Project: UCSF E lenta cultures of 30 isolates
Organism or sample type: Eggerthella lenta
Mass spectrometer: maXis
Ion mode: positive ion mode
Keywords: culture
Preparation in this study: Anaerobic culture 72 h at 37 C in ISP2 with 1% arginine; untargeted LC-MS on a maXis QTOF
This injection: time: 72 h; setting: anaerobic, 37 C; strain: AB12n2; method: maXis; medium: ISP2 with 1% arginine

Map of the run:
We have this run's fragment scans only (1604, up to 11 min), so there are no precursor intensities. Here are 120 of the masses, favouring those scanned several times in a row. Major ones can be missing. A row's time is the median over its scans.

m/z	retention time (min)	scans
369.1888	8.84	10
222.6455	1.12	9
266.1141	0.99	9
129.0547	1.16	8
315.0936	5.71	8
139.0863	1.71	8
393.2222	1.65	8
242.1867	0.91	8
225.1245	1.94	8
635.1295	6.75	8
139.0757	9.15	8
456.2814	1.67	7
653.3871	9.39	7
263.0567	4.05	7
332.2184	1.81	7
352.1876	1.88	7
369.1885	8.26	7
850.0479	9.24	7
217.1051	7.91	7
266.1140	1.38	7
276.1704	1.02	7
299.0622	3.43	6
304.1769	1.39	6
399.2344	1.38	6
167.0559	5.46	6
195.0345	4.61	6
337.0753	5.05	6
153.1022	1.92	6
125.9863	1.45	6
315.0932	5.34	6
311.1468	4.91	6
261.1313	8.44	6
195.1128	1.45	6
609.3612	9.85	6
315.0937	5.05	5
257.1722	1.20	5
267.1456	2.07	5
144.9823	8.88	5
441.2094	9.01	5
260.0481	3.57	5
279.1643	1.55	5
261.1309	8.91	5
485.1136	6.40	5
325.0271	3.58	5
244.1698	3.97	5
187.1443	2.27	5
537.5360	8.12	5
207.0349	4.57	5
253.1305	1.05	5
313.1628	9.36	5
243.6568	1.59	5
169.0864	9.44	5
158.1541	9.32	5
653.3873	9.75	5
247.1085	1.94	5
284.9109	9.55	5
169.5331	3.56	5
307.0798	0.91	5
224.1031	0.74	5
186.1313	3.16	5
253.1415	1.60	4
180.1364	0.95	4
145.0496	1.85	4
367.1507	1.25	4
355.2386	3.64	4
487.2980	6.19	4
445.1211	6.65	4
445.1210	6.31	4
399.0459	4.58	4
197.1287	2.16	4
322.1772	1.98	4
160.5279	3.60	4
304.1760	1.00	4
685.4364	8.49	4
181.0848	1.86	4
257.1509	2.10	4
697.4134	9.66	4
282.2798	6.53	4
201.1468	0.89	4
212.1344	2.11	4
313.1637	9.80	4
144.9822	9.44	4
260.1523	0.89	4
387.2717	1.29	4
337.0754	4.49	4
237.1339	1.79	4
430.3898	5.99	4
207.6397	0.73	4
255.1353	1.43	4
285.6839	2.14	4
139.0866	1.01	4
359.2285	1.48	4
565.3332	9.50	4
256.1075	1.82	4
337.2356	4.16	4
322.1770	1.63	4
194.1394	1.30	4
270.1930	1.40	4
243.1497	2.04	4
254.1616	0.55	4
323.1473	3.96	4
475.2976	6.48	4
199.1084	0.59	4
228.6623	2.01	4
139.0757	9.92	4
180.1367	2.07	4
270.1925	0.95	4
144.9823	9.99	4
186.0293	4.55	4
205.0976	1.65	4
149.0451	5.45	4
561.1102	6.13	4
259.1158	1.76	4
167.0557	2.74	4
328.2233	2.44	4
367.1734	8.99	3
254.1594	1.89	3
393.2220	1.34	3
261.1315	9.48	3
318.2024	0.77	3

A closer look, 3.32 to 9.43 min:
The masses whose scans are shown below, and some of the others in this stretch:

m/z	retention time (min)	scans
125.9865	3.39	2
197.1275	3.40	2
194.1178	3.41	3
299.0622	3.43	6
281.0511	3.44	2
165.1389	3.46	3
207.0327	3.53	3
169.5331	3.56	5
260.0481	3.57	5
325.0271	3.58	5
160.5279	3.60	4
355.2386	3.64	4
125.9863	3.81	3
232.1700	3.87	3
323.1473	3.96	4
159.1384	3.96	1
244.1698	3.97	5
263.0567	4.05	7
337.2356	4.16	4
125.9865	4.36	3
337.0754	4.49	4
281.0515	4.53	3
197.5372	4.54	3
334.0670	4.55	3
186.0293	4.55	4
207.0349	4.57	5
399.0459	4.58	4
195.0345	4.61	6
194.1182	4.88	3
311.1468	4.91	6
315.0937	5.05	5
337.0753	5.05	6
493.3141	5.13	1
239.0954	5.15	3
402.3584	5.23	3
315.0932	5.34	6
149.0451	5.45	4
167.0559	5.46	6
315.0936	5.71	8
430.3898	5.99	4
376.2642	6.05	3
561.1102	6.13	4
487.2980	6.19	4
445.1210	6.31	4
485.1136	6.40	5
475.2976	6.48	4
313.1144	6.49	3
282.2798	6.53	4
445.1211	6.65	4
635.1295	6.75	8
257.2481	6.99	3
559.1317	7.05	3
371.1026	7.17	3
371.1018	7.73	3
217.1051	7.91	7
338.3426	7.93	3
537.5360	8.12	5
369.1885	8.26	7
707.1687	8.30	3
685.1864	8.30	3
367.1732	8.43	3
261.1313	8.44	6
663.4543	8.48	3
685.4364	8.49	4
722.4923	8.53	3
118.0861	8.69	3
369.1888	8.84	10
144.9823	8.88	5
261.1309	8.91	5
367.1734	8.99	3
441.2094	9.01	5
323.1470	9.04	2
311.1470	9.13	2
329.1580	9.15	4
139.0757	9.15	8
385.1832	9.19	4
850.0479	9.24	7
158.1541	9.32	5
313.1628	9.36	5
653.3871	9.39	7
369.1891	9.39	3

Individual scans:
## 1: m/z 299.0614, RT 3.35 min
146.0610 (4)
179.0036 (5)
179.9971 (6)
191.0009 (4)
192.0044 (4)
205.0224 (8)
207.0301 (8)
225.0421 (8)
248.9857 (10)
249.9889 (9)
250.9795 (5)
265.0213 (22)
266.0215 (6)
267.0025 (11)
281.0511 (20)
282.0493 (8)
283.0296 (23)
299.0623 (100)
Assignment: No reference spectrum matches. No confident formula. Losses from the precursor: H2O to 281.0511.

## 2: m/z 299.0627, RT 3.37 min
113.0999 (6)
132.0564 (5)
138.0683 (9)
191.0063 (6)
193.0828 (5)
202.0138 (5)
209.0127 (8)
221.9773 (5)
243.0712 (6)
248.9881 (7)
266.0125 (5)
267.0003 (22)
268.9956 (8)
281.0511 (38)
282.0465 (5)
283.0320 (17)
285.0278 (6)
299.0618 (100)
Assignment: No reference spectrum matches. No confident formula. Losses from the precursor: H2O to 281.0511.

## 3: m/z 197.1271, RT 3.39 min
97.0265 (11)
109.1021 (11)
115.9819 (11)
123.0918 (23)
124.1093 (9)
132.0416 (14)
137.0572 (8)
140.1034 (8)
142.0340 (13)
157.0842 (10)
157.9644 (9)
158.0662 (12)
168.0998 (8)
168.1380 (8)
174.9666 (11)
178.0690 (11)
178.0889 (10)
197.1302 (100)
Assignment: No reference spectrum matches. No confident formula. By mass alone: 123.0918 C7H11N2+.

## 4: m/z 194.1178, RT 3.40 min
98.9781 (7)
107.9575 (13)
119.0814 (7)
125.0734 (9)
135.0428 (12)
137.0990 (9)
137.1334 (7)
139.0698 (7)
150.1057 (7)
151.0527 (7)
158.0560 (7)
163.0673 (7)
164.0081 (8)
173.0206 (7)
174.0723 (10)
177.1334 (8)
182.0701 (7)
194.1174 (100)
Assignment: Tentative composition C11H16NO2+.

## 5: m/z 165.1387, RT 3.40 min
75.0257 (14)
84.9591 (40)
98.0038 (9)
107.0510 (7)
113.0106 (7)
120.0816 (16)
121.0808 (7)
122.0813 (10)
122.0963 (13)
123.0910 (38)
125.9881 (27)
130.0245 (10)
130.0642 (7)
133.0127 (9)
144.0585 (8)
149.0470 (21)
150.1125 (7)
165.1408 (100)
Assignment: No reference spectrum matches. No confident formula. Losses from the precursor: C3H6 to 123.0910, C2H7N to 120.0816. By mass alone: 122.0963 C8H12N+, 120.0816 C8H10N+.

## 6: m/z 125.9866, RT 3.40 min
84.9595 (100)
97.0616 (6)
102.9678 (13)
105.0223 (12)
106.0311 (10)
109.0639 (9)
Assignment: Likely calcium adduct ion: CaC3H4NO2+.

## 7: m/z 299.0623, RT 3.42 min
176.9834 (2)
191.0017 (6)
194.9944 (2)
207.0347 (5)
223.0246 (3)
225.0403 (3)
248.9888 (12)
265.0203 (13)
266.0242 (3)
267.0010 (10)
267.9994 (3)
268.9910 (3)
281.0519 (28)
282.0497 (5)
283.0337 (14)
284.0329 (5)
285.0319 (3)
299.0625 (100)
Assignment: Reads as siloxane background ion.

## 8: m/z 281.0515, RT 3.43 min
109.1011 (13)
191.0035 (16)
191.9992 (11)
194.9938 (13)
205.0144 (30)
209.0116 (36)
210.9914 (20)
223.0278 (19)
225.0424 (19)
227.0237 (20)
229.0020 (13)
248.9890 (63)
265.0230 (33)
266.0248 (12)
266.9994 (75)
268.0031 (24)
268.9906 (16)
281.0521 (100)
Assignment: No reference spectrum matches. No confident formula.

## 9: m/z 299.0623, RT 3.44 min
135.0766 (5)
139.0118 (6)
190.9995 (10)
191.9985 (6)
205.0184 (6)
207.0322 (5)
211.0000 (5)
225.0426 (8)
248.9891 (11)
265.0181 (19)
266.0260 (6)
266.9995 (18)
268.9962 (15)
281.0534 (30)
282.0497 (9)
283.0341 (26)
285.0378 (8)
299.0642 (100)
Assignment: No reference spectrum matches. No confident formula.

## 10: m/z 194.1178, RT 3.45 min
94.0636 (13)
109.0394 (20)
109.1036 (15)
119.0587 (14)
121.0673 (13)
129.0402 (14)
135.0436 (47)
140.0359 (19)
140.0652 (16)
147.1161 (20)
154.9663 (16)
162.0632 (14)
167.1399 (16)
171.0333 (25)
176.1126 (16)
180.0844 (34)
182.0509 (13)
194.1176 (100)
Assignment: Tentative composition C11H16NO2+. Much of the strong signal is not assigned to this ion.

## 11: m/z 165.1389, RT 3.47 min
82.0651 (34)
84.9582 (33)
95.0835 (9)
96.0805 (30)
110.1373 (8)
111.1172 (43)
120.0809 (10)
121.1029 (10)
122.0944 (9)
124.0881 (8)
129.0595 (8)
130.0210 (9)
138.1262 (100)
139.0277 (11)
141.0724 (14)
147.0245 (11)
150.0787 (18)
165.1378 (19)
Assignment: Ion formula C10H17N2+; adduct and structure open. This scan alone may not settle the call. Much of the strong signal is not assigned to this ion.

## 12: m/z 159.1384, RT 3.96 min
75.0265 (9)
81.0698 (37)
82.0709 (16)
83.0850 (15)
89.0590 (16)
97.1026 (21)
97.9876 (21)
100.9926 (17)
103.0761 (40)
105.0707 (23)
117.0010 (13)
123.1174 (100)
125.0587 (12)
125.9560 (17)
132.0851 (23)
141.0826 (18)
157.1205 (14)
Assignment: Ion formula C9H19O2+; adduct and structure open.
Candidates for C9H18O2 [M+H]+, with the chance of each: (5-butyloxolan-2-yl)methanol, CCCCC1CCC(CO)O1 (5%); 1,3,5-trimethylcyclohexane-1,4-diol, CC1CC(C)(O)CC(C)C1O (4%); 1-[(1R)-1-hydroxyethyl]-4-methylcyclohexan-1-ol, CC1CCC(O)(C(C)O)CC1 (4%); other (87%)
Fragment ions: 81.0698 C6H9+; 83.0850 C6H11+ loss of C3H8O2; 103.0761 C5H11O2+ loss of C4H8; 123.1174 C9H15+ loss of 2 H2O

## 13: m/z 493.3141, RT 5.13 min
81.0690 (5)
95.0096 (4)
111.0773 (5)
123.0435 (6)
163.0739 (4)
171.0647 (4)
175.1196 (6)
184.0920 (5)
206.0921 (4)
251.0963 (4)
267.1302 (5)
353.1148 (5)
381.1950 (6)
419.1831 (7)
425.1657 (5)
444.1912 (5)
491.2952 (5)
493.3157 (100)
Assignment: Tentative composition C26H46NaO7+. The call may need more than this one scan.

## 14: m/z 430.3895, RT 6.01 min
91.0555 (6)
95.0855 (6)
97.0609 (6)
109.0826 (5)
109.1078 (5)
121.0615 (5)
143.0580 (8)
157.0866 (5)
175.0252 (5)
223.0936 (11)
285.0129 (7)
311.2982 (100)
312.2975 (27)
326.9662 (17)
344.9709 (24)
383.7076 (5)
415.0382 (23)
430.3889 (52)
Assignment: Tentative composition C25H52NO4+. This scan alone may not settle the call. Much of the strong signal is not assigned to this ion.

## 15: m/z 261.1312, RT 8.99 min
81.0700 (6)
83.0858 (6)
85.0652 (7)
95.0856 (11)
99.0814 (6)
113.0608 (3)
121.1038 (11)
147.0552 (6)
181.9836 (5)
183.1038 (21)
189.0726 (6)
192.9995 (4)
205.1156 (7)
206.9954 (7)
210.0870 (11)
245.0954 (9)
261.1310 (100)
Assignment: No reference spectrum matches. No confident formula. By mass alone: 99.0814 C6H11O+, 95.0856 C7H11+, 85.0652 C5H9O+, 83.0858 C6H11+, 81.0700 C6H9+.

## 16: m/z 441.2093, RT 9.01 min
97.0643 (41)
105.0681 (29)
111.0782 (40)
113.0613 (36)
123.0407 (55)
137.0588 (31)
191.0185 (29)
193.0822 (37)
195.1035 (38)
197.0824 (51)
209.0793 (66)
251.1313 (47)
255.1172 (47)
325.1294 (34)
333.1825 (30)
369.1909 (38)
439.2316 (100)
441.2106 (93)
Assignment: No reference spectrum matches. No confident formula.

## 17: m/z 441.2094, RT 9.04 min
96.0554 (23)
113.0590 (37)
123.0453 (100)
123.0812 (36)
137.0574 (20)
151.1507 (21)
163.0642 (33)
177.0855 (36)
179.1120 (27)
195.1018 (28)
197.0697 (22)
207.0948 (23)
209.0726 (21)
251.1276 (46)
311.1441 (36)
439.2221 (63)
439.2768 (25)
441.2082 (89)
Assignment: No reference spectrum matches. No confident formula. By mass alone: 123.0812 C8H11O+, 123.0453 C7H7O2+, 96.0554 C4H6N3+.

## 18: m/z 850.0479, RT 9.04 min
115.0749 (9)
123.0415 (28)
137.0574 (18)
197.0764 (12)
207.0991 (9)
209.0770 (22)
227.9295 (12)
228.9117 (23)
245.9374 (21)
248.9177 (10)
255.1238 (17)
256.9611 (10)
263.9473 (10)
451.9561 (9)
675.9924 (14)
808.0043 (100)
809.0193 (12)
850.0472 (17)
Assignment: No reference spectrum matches. No confident formula. Losses from the precursor: C3H6 to 808.0043.

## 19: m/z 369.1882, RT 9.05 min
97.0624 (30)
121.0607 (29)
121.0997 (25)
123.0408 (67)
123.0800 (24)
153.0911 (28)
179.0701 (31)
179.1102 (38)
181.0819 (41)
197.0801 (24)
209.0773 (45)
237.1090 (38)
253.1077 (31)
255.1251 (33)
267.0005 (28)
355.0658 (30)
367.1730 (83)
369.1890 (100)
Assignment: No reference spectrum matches. No confident formula.

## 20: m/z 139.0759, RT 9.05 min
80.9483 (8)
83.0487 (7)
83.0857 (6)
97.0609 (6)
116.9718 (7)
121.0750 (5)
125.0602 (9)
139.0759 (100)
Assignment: Ion C8H11O2+, likely [M+H]+ of C8H10O2; structure open.

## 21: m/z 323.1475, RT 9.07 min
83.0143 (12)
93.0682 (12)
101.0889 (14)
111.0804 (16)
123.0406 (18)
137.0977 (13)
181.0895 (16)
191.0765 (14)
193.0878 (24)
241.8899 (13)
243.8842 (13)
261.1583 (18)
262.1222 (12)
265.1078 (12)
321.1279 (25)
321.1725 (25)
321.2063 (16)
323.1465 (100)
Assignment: Tentative composition C16H20N4NaO2+. This scan alone may not settle the call.

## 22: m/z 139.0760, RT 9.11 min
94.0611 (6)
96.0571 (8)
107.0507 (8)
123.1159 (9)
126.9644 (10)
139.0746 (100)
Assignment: Tentative composition C8H11O2+.

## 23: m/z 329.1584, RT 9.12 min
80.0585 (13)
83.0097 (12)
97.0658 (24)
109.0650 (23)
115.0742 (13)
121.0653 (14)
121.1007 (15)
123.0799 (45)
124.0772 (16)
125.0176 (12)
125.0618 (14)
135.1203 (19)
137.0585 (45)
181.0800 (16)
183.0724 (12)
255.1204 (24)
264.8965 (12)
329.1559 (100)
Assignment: Tentative composition C14H26NaO7+. This ion alone may not settle the call.

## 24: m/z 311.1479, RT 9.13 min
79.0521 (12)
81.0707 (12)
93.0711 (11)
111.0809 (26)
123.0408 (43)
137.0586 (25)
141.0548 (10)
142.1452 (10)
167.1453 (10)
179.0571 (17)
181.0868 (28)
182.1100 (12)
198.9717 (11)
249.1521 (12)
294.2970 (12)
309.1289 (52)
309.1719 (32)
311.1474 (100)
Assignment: Tentative composition C14H24NaO6+. This scan alone may not settle the call.

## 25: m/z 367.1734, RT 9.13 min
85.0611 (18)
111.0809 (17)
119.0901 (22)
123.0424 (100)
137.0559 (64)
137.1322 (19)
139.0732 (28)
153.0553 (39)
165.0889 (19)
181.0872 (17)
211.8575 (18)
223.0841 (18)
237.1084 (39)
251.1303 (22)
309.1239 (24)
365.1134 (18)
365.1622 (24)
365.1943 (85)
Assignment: Tentative composition C19H23N6S+. This scan alone may not settle the call.

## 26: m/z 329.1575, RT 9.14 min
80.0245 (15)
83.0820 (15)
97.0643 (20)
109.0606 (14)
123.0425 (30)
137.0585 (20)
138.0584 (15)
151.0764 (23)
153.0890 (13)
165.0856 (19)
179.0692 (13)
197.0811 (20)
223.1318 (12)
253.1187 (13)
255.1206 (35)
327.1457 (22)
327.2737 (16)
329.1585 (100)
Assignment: Tentative composition C14H26NaO7+. This ion alone may not settle the call.

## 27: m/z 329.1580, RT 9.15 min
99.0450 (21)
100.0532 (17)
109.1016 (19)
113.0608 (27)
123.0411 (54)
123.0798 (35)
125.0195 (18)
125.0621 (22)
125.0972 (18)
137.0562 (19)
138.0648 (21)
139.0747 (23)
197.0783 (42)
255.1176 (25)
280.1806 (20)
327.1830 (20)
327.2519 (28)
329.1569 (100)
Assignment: Tentative composition C14H26NaO7+. This ion alone may not settle the call.
Fragment ions: 99.0450 C5H7O2+; 109.1016 C8H13+; 113.0608 C6H9O2+; 123.0411 C5H8NaO2+; 123.0798 C8H11O+; 125.0972 C8H13O+; 139.0747 C8H11O2+; 197.0783 C8H14NaO4+ loss of C6H12O3; 329.1569 precursor

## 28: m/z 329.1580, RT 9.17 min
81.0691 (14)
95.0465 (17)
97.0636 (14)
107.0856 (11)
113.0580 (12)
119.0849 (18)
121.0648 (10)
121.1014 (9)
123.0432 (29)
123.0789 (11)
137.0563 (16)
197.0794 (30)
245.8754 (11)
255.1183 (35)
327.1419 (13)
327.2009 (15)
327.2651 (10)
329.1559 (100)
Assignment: Tentative composition C14H26NaO7+. This ion alone may not settle the call.

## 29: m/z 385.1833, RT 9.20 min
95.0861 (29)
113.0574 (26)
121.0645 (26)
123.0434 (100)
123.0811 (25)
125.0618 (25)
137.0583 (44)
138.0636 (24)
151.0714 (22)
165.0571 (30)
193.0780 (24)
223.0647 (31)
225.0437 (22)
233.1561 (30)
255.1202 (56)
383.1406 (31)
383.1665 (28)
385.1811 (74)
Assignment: Reads as siloxane background ion. This scan alone may not settle the call.

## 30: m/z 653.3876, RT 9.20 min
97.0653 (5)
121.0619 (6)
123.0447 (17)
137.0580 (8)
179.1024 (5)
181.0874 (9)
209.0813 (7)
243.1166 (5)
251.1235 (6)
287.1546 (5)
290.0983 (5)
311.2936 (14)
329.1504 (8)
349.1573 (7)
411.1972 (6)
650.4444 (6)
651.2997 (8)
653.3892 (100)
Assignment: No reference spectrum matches. No confident formula. By mass alone: 123.0447 C7H7O2+, 97.0653 C6H9O+.

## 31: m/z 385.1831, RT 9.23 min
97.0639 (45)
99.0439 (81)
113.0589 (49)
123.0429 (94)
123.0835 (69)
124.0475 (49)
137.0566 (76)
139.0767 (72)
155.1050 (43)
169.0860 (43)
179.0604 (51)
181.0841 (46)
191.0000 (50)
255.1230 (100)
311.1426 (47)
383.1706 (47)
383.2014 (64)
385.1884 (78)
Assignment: Reads as siloxane background ion. This scan alone may not settle the call.

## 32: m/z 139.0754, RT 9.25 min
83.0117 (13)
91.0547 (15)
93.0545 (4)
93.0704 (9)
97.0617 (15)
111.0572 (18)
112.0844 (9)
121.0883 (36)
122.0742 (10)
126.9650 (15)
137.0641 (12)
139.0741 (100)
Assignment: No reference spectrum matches. No confident formula. Losses from the precursor: CH2O2 to 93.0704, C4H8 to 83.0117. By mass alone: 93.0704 C7H9+, 91.0547 C7H7+.

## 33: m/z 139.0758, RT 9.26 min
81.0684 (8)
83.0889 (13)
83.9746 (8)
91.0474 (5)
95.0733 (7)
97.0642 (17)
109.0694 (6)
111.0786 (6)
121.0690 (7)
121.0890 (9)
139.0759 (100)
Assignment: Tentative composition C8H11O2+.

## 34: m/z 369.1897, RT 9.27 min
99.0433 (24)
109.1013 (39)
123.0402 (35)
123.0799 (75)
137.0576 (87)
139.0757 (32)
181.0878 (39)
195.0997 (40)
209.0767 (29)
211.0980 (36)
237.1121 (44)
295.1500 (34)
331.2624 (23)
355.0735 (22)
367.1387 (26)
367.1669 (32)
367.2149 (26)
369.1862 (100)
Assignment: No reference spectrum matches. No confident formula. By mass alone: 109.1013 C8H13+.

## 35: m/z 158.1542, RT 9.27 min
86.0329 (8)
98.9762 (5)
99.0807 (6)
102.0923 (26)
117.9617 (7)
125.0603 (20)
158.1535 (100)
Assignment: Ion C9H20NO+, likely [M+H]+ of C9H19NO; structure open.

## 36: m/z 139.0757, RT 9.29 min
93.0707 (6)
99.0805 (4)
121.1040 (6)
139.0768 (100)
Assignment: Ion C8H11O2+, likely [M+H]+ of C8H10O2; structure open.
Candidates for C8H10O2 [M+H]+, with the chance of each: 4-oxatricyclo[4.2.1.03,7]nonan-5-one, O=C1OC2CC3CC1C2C3 (26%); 4-oxatricyclo[4.3.0.03,7]nonan-5-one, O=C1OC2CC3CCC2C13 (3%); other (71%)
Fragment ions: 93.0707 C7H9+ loss of CH2O2; 139.0768 precursor

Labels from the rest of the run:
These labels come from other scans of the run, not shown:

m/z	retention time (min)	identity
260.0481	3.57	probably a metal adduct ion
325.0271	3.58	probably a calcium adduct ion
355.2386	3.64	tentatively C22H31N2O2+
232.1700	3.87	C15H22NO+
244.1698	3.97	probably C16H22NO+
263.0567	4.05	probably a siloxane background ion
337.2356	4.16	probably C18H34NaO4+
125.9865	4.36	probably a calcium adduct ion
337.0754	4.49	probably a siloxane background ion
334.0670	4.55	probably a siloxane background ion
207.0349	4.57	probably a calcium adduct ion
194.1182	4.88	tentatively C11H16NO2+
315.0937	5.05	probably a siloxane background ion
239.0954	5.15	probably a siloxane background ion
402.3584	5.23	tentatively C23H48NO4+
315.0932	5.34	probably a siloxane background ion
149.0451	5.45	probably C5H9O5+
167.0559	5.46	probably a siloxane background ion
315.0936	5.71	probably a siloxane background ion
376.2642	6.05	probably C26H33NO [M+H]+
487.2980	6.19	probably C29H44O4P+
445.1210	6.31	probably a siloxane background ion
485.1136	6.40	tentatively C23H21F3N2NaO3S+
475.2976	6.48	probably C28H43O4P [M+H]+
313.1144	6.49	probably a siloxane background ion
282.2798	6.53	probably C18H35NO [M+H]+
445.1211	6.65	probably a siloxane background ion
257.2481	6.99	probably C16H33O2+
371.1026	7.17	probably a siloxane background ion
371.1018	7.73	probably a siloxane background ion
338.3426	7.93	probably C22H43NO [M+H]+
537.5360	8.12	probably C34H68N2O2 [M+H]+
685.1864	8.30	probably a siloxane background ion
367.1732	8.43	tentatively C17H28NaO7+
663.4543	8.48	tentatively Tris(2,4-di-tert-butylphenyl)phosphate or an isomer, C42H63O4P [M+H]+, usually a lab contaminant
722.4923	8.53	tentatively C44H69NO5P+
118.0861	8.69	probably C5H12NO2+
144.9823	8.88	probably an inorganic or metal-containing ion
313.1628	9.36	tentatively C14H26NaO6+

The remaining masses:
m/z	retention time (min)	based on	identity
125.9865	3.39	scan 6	probably a calcium adduct ion
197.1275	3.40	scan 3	unknown
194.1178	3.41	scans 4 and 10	tentatively C11H16NO2+
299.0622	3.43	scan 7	probably a siloxane background ion
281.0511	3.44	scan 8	unknown
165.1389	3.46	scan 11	probably C10H17N2+ (the spectrum may be mixed)
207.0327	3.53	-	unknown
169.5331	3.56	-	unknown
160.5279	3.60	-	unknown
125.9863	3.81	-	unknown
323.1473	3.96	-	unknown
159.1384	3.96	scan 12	C9H19O2+
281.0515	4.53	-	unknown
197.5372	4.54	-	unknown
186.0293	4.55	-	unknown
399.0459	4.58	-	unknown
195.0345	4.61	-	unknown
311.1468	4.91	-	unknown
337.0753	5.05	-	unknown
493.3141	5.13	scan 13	tentatively C26H46NaO7+
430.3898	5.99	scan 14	tentatively C25H52NO4+ (the spectrum may be mixed)
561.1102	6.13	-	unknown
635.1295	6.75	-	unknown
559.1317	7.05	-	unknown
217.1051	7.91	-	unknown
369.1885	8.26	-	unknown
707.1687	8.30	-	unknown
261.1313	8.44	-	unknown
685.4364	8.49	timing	probably [M+Na]+ of the molecule that gives 663.4543 (tentatively Tris(2,4-di-tert-butylphenyl)phosphate or an isomer), usually a lab contaminant
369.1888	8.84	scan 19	unknown
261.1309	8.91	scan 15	unknown
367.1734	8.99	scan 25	tentatively C19H23N6S+
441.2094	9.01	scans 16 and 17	unknown
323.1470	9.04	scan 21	tentatively C16H20N4NaO2+
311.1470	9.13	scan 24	tentatively C14H24NaO6+
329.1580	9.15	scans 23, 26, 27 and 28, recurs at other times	tentatively C14H26NaO7+ (perhaps background, or a peak's tail)
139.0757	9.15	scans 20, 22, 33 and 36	probably C8H10O2 [M+H]+
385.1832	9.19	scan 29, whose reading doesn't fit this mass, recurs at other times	unknown (perhaps background, or a peak's tail)
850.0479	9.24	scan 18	unknown
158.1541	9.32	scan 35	probably C9H19NO [M+H]+
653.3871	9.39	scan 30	unknown
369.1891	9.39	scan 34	unknown

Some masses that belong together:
- At 8.48 min, 2 masses probably come from one molecule, tentatively Tris(2,4-di-tert-butylphenyl)phosphate or an isomer (C42H63O4P), usually a lab contaminant: 663.4543 [M+H]+ and 685.4364 [M+Na]+.